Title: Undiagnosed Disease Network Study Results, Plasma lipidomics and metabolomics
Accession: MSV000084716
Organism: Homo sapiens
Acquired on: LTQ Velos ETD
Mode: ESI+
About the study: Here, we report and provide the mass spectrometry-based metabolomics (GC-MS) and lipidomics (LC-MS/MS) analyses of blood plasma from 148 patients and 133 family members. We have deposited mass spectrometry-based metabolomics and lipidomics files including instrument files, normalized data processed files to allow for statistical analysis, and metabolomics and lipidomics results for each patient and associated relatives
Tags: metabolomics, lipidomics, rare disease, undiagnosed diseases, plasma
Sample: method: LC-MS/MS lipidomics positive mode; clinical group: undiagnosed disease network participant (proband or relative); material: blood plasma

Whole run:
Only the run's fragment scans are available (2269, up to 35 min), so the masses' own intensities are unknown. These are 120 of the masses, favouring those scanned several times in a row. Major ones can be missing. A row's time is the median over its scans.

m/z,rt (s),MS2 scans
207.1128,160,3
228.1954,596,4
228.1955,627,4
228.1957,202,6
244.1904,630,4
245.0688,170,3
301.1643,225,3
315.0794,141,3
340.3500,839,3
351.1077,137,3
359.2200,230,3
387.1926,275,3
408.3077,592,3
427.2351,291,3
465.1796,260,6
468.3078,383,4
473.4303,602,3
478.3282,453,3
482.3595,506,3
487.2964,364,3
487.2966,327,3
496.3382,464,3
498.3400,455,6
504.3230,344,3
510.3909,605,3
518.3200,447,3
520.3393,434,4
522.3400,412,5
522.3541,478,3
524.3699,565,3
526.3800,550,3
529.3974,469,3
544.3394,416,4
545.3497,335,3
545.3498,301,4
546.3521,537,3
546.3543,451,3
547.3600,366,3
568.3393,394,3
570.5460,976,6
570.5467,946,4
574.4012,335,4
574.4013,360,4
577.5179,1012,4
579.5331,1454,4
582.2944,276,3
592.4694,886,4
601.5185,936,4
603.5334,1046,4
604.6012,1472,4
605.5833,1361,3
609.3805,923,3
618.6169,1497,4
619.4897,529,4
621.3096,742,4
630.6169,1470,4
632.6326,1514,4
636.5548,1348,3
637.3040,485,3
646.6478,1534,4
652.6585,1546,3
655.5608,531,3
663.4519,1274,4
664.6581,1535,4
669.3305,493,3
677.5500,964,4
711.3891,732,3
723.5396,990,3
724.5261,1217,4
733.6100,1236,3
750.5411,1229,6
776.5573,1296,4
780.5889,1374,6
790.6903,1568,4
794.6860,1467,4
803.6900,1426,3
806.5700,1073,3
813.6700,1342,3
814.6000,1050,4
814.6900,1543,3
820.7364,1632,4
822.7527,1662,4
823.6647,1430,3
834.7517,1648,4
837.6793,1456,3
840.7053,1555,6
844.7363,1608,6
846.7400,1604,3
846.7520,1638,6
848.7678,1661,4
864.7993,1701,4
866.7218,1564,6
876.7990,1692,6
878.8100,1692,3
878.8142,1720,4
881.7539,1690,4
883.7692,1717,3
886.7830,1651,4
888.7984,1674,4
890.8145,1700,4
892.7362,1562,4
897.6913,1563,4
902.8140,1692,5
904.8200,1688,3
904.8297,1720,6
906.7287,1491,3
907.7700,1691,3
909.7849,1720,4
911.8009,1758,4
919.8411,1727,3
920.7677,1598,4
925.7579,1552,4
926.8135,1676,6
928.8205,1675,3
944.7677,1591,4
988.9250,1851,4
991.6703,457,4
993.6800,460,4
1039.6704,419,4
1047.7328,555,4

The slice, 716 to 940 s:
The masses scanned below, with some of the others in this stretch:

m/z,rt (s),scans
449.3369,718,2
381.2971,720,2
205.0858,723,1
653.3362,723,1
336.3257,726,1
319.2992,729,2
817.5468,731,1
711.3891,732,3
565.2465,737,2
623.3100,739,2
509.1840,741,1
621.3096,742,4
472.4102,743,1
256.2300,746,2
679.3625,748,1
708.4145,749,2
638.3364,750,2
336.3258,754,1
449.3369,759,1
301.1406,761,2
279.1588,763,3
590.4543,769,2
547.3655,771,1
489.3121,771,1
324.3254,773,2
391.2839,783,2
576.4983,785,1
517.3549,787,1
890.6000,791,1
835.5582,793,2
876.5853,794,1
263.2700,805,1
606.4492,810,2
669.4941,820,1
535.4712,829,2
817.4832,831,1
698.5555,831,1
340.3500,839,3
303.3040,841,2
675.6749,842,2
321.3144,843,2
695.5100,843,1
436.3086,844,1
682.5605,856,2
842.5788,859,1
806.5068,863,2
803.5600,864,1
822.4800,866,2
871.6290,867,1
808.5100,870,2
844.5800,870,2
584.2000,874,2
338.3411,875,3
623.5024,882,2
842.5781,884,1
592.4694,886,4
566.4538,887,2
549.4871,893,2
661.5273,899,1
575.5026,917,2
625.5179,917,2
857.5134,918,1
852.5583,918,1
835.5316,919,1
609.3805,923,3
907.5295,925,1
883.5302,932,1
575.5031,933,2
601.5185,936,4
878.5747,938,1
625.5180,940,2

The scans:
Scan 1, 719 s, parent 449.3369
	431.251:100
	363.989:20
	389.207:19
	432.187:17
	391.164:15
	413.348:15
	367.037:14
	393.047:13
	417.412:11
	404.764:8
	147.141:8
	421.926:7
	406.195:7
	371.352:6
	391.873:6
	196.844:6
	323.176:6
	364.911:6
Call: Tentative composition C26H45N2O4+. This scan alone may not settle the call. Some main peaks are unassigned, so the spectrum may be mixed.

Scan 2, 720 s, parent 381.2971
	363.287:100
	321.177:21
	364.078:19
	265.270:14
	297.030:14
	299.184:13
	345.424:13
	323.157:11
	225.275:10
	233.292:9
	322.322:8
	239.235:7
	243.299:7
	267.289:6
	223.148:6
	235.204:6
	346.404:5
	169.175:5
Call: Losses from the precursor: H2O to 363.287.

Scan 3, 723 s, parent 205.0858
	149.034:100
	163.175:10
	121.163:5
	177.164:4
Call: Tentative composition C12H13O3+. This scan alone may not settle the call. Some main peaks are unassigned, so the spectrum may be mixed.

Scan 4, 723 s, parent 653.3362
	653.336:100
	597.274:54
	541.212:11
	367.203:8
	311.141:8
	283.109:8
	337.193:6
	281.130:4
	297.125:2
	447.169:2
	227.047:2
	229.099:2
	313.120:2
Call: Losses from the precursor: C4H8 to 597.274. Candidate ion formulas, none certain: C34H55O8P2+ 0.09.

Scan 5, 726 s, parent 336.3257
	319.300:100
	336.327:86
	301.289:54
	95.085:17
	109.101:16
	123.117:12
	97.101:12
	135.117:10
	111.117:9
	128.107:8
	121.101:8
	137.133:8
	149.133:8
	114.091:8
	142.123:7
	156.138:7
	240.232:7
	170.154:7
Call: Ion formula C22H42NO+; adduct and structure open.
Peaks: 336.327 C22H42NO+ precursor; 319.300 C22H39O+ (NH3 lost); 301.289 C22H37+ (H2O + NH3 lost); 240.232 C15H30NO+ (C7H12 lost); 170.154 C10H20NO+ (C12H22 lost); 156.138 C9H18NO+ (C13H24 lost); 149.133 C11H17+ (C11H25NO lost); 142.123 C8H16NO+ (C14H26 lost); 137.133 C10H17+ (C12H25NO lost); 135.117 C10H15+; 128.107 C7H14NO+; 123.117 C9H15+; 121.101 C9H13+; 114.091 C6H12NO+; 111.117 C8H15+; 109.101 C8H13+; 97.101 C7H13+; 95.085 C7H11+

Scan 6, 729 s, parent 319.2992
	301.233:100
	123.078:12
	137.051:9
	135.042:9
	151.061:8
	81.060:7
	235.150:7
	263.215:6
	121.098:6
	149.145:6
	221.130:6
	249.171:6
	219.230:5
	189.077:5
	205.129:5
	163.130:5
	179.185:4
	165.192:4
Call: Ion formula C22H39O+; adduct and structure open. This scan alone may not settle the call. Some main peaks are unassigned, so the spectrum may be mixed.

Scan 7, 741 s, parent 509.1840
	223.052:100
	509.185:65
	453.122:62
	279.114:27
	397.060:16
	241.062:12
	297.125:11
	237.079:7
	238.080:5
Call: Reads as metal adduct ion.

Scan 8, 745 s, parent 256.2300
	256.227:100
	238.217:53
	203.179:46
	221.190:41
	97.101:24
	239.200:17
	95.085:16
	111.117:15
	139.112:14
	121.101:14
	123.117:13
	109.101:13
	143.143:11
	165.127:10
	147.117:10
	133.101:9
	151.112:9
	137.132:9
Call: Unknown.

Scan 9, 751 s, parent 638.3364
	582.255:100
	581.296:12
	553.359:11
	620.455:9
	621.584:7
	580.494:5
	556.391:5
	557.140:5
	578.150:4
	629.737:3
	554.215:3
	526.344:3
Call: Tentative composition C33H54NO7P2+. Another ion of the same compound would help confirm this. Some main peaks are unassigned, so the spectrum may be mixed.

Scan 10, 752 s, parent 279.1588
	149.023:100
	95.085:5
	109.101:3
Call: Tentatively Dibutyl phthalate, CCCCOC(=O)c1ccccc1C(=O)OCCCC or a related isomer (C16H22O4, [M+H]+). Class: Benzene and substituted derivatives.
Peaks: 149.023 C8H5O3+ (C8H18O lost); 95.085 C7H11+ (C9H12O4 lost)

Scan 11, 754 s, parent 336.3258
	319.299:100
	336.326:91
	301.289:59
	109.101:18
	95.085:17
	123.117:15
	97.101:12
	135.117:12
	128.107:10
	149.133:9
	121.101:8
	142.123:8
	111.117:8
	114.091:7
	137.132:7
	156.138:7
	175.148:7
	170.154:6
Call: Ion formula C22H42NO+; adduct and structure open.
Peaks: 336.326 C22H42NO+ precursor; 319.299 C22H39O+ (NH3 lost); 301.289 C22H37+ (H2O + NH3 lost); 175.148 C13H19+; 170.154 C10H20NO+ (C12H22 lost); 156.138 C9H18NO+ (C13H24 lost); 149.133 C11H17+ (C11H25NO lost); 142.123 C8H16NO+ (C14H26 lost); 137.132 C10H17+ (C12H25NO lost); 135.117 C10H15+; 128.107 C7H14NO+; 123.117 C9H15+; 121.101 C9H13+; 114.091 C6H12NO+; 111.117 C8H15+; 109.101 C8H13+; 97.101 C7H13+; 95.085 C7H11+

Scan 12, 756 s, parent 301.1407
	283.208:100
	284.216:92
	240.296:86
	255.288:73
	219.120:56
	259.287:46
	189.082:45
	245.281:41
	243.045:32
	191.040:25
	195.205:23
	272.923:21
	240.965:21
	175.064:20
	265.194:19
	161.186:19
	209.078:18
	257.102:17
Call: Tentative composition C16H22NaO4+. This scan alone may not settle the call. Some main peaks are unassigned, so the spectrum may be mixed.

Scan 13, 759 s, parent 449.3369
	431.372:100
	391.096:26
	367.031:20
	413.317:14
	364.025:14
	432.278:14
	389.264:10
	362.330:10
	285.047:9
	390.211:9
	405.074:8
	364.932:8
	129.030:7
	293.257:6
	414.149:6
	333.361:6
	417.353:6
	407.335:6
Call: Tentative composition C26H45N2O4+. This scan alone may not settle the call. Some main peaks are unassigned, so the spectrum may be mixed.

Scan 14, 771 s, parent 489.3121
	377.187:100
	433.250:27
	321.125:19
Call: C29H46O4P+; most likely C29H45O4P as [M+H]+. No structure assigned.
Peaks: 433.250 C25H38O4P+ (C4H8 lost); 377.187 C21H30O4P+ (C8H16 lost); 321.125 C17H22O4P+ (C12H24 lost)
Ranked candidates for C29H45O4P [M+H]+: bis(2,4-ditert-butylphenyl) methyl phosphate, COP(=O)(Oc1ccc(C(C)(C)C)cc1C(C)(C)C)Oc1ccc(C(C)(C)C)cc1C(C)(C)C: 0.37; other: 0.63

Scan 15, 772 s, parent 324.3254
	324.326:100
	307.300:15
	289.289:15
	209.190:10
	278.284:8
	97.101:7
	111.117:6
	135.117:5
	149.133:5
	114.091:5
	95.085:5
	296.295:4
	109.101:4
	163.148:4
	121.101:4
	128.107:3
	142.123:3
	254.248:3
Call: A weak lead: FA 21:1 amide, C21H41NO, [M+H]+.
Peaks: 324.326 C21H42NO+ precursor; 307.300 C21H39O+ (NH3 lost); 296.295 C19H38NO+ (C2H4 lost); 289.289 C21H37+ (H2O + NH3 lost); 278.284 C19H36N+ (C2H6O lost); 254.248 C16H32NO+ (C5H10 lost); 209.190 C14H25O+ (C7H17N lost); 163.148 C12H19+; 149.133 C11H17+; 142.123 C8H16NO+ (C13H26 lost); 135.117 C10H15+; 128.107 C7H14NO+ (C14H28 lost); 121.101 C9H13+; 114.091 C6H12NO+; 111.117 C8H15+; 109.101 C8H13+; 97.101 C7H13+; 95.085 C7H11+

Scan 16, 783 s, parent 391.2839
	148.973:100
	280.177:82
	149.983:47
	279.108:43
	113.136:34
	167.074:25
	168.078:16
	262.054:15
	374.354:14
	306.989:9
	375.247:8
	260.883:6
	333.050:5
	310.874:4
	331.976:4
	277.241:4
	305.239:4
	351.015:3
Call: Tentative composition C24H39O4+. This scan alone may not settle the call. Some main peaks are unassigned, so the spectrum may be mixed.

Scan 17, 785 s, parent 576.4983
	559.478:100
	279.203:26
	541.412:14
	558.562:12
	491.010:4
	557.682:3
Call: Tentative composition C36H66NO4+. This scan alone may not settle the call.

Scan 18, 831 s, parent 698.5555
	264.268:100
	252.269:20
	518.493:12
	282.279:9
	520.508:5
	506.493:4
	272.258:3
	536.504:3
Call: HexCer 18:1;O2/16:1, C40H75NO8, [M+H]+; hexosylceramide by its class-specific fragments.
Peaks: 520.508 C34H66NO2+ (C6H10O6 lost); 518.493 C34H64NO2+ (C6H12O6 lost); 282.279 C18H36NO+; 264.268 C18H34N+; 252.269 C17H34N+

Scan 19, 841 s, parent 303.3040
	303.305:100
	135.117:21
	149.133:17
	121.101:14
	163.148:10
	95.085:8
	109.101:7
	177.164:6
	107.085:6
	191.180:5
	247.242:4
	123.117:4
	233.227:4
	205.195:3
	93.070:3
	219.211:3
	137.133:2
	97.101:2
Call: Ion formula C22H39+; adduct and structure open. Possibly formed in the source.
Peaks: 303.305 C22H39+ precursor; 247.242 C18H31+ (C4H8 lost); 233.227 C17H29+ (C5H10 lost); 219.211 C16H27+ (C6H12 lost); 205.195 C15H25+ (C7H14 lost); 191.180 C14H23+ (C8H16 lost); 177.164 C13H21+ (C9H18 lost); 163.148 C12H19+ (C10H20 lost); 149.133 C11H17+ (C11H22 lost); 137.133 C10H17+ (C12H22 lost); 135.117 C10H15+ (C12H24 lost); 123.117 C9H15+ (C13H24 lost); 121.101 C9H13+ (C13H26 lost); 109.101 C8H13+ (C14H26 lost); 107.085 C8H11+ (C14H28 lost); 97.101 C7H13+; 95.085 C7H11+; 93.070 C7H9+

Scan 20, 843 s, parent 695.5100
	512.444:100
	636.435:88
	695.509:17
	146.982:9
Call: Lipid SM 32:2;O2 (C37H73N2O6P, [M+Na]+); chains and positions are not fixed.
Peaks: 695.509 C37H73N2NaO6P+ precursor; 636.435 C34H64NNaO6P+ (C3H9N lost); 146.982 C2H5NaO4P+

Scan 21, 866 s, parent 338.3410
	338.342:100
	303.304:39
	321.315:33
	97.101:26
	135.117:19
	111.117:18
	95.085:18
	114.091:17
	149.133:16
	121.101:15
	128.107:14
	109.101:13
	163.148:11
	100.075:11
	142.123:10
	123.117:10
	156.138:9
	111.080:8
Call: C22H44NO+; most likely C22H43NO as [M+H]+. No structure assigned.
Peaks: 338.342 C22H44NO+ precursor; 321.315 C22H41O+ (NH3 lost); 303.304 C22H39+ (H2O + NH3 lost); 163.148 C12H19+; 156.138 C9H18NO+ (C13H26 lost); 149.133 C11H17+; 142.123 C8H16NO+ (C14H28 lost); 135.117 C10H15+; 128.107 C7H14NO+; 123.117 C9H15+; 121.101 C9H13+; 114.091 C6H12NO+; 111.117 C8H15+; 111.080 C7H11O+; 109.101 C8H13+; 100.075 C5H10NO+; 97.101 C7H13+; 95.085 C7H11+

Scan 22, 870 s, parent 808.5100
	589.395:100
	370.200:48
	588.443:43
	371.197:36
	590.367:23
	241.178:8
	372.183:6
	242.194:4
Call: Tentative composition C48H69N3NaO6+. The selected precursor is its M+2 isotope peak.

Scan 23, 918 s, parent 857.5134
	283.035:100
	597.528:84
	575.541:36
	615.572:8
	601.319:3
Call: C43H79NaO13P+; most likely C43H79O13P as [M+Na]+. No structure assigned. This scan alone may not settle the call.
Peaks: 615.572 C41H75O3+; 575.541 C38H71O3+; 283.035 C10H13NaO6P+

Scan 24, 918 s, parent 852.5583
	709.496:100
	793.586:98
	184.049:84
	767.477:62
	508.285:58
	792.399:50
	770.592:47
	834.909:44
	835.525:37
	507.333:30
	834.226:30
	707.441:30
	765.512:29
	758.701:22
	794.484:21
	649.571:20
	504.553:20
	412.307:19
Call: Elutes with scan 23, and the two masses fit one molecule, C43H79O13P, as [M+Na]+ there and [M+NH4]+ here. Going by this scan only: Tentative composition C48H79NNaO10+. Another ion of the same compound would help confirm this.

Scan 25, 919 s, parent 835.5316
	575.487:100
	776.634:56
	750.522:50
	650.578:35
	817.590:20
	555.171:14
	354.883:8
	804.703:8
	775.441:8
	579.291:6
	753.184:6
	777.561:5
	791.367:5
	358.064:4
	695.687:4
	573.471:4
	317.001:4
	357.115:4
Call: Elutes with scan 23, and together they fit one molecule, C43H79O13P, as [M+Na]+ there and [M+H]+ here. Going by this scan only: Tentative composition C48H76NaO10+.

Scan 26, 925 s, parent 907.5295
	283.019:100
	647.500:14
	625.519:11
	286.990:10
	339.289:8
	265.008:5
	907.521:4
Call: C47H81NaO13P+; most likely C47H81O13P as [M+Na]+. No structure assigned. Class: Glycerophospholipids.
Peaks: 907.521 C47H81NaO13P+ precursor; 339.289 C21H39O3+; 283.019 C6H13NaO9P+; 265.008 C6H11NaO8P+

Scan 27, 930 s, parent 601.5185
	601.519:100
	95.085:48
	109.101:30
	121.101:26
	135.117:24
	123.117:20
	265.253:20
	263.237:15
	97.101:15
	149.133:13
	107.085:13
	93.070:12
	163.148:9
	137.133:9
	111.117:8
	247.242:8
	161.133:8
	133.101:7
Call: C39H69O4+; most likely C39H70O5 as [M+H-H2O]+. No structure assigned.
Peaks: 601.519 C39H69O4+ precursor; 265.253 C18H33O+; 263.237 C18H31O+; 247.242 C18H31+; 163.148 C12H19+; 161.133 C12H17+; 149.133 C11H17+; 137.133 C10H17+; 135.117 C10H15+; 133.101 C10H13+; 123.117 C9H15+; 121.101 C9H13+; 111.117 C8H15+; 109.101 C8H13+; 107.085 C8H11+; 97.101 C7H13+; 95.085 C7H11+; 93.070 C7H9+

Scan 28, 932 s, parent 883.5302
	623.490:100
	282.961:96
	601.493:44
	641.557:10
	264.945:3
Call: Probably PI 38:6, C47H79O13P, as [M+H]+. This scan alone may not settle the call.
Peaks: 623.490 C37H67O7+; 601.493 C35H70O5P+

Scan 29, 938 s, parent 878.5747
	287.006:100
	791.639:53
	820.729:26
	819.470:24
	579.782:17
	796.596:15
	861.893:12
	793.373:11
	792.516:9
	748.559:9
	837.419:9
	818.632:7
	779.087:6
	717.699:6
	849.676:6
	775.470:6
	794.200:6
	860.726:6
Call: Tentative composition C45H85NO13P+. Another ion of the same compound would help confirm this.

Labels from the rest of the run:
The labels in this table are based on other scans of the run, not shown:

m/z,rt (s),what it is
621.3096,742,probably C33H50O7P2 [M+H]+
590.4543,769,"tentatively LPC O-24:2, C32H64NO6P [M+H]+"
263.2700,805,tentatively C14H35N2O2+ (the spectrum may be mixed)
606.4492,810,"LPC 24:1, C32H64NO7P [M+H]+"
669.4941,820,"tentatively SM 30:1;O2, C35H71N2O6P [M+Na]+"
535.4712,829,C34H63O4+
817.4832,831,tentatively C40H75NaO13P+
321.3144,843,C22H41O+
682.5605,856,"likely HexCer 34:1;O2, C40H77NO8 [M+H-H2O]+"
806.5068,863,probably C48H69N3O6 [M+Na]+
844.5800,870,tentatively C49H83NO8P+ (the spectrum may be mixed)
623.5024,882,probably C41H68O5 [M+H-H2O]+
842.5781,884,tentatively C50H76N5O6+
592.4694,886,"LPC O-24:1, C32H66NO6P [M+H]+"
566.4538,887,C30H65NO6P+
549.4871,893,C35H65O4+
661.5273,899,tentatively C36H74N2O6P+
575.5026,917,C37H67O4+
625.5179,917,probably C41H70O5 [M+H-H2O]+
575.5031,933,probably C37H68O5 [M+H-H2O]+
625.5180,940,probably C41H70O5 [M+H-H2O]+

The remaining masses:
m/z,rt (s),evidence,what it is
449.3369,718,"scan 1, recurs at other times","tentatively C26H45N2O4+ (the spectrum may be mixed) (perhaps background, or a peak's tail)"
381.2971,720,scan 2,unassigned
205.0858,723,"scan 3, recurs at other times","tentatively C12H13O3+ (the spectrum may be mixed) (perhaps background, or a peak's tail)"
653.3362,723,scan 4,unassigned
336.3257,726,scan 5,C22H42NO+
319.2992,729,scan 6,probably C22H39O+ (the spectrum may be mixed)
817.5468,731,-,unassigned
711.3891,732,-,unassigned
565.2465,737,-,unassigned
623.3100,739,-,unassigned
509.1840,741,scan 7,probably a metal adduct ion
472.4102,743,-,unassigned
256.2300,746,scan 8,unassigned
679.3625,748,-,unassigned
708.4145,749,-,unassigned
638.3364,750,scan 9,tentatively C33H54NO7P2+ (the spectrum may be mixed)
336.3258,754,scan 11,C22H42NO+
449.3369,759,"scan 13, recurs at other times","tentatively C26H45N2O4+ (the spectrum may be mixed) (perhaps background, or a peak's tail)"
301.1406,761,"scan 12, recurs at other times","tentatively C16H22NaO4+ (the spectrum may be mixed) (perhaps background, or a peak's tail)"
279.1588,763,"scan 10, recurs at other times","tentatively Dibutyl phthalate or an isomer, C16H22O4 [M+H]+, usually a lab contaminant (perhaps background, or a peak's tail)"
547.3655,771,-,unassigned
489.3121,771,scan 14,probably C29H45O4P [M+H]+
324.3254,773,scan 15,"tentatively FA 21:1 amide, C21H41NO [M+H]+, usually a lab contaminant"
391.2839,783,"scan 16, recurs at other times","tentatively C24H39O4+ (the spectrum may be mixed) (perhaps background, or a peak's tail)"
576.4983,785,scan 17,tentatively C36H66NO4+
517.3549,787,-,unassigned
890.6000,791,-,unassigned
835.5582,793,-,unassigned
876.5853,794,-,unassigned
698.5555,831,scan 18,"HexCer 18:1;O2/16:1, C40H75NO8 [M+H]+"
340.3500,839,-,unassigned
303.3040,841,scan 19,C22H39+
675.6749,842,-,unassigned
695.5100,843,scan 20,"SM 32:2;O2, C37H73N2O6P [M+Na]+"
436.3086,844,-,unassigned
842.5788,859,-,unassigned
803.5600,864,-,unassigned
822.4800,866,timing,probably [M+K]+ of the molecule that gives 806.5068 (C48H69N3O6)
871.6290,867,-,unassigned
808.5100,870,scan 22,perhaps an isotope peak of C48H69N3NaO6+
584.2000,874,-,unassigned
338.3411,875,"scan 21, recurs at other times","probably C22H43NO [M+H]+ (perhaps background, or a peak's tail)"
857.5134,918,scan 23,probably C43H79O13P [M+Na]+
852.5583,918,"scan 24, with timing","tentatively C48H79NNaO10+, though it may just be [M+NH4]+ of the molecule that gives 857.5134 (C43H79O13P)"
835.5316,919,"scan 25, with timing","tentatively C48H76NaO10+, though it may just be [M+H]+ of the molecule that gives 857.5134 (C43H79O13P)"
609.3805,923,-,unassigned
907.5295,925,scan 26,probably C47H81O13P [M+Na]+
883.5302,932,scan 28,"likely PI 38:6, C47H79O13P [M+H]+"
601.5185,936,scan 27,probably C39H70O5 [M+H-H2O]+
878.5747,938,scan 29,tentatively C45H85NO13P+

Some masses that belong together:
- At 863 s, 2 masses probably come from one molecule, C48H69N3O6: 806.5068 [M+Na]+ and 822.4800 [M+K]+.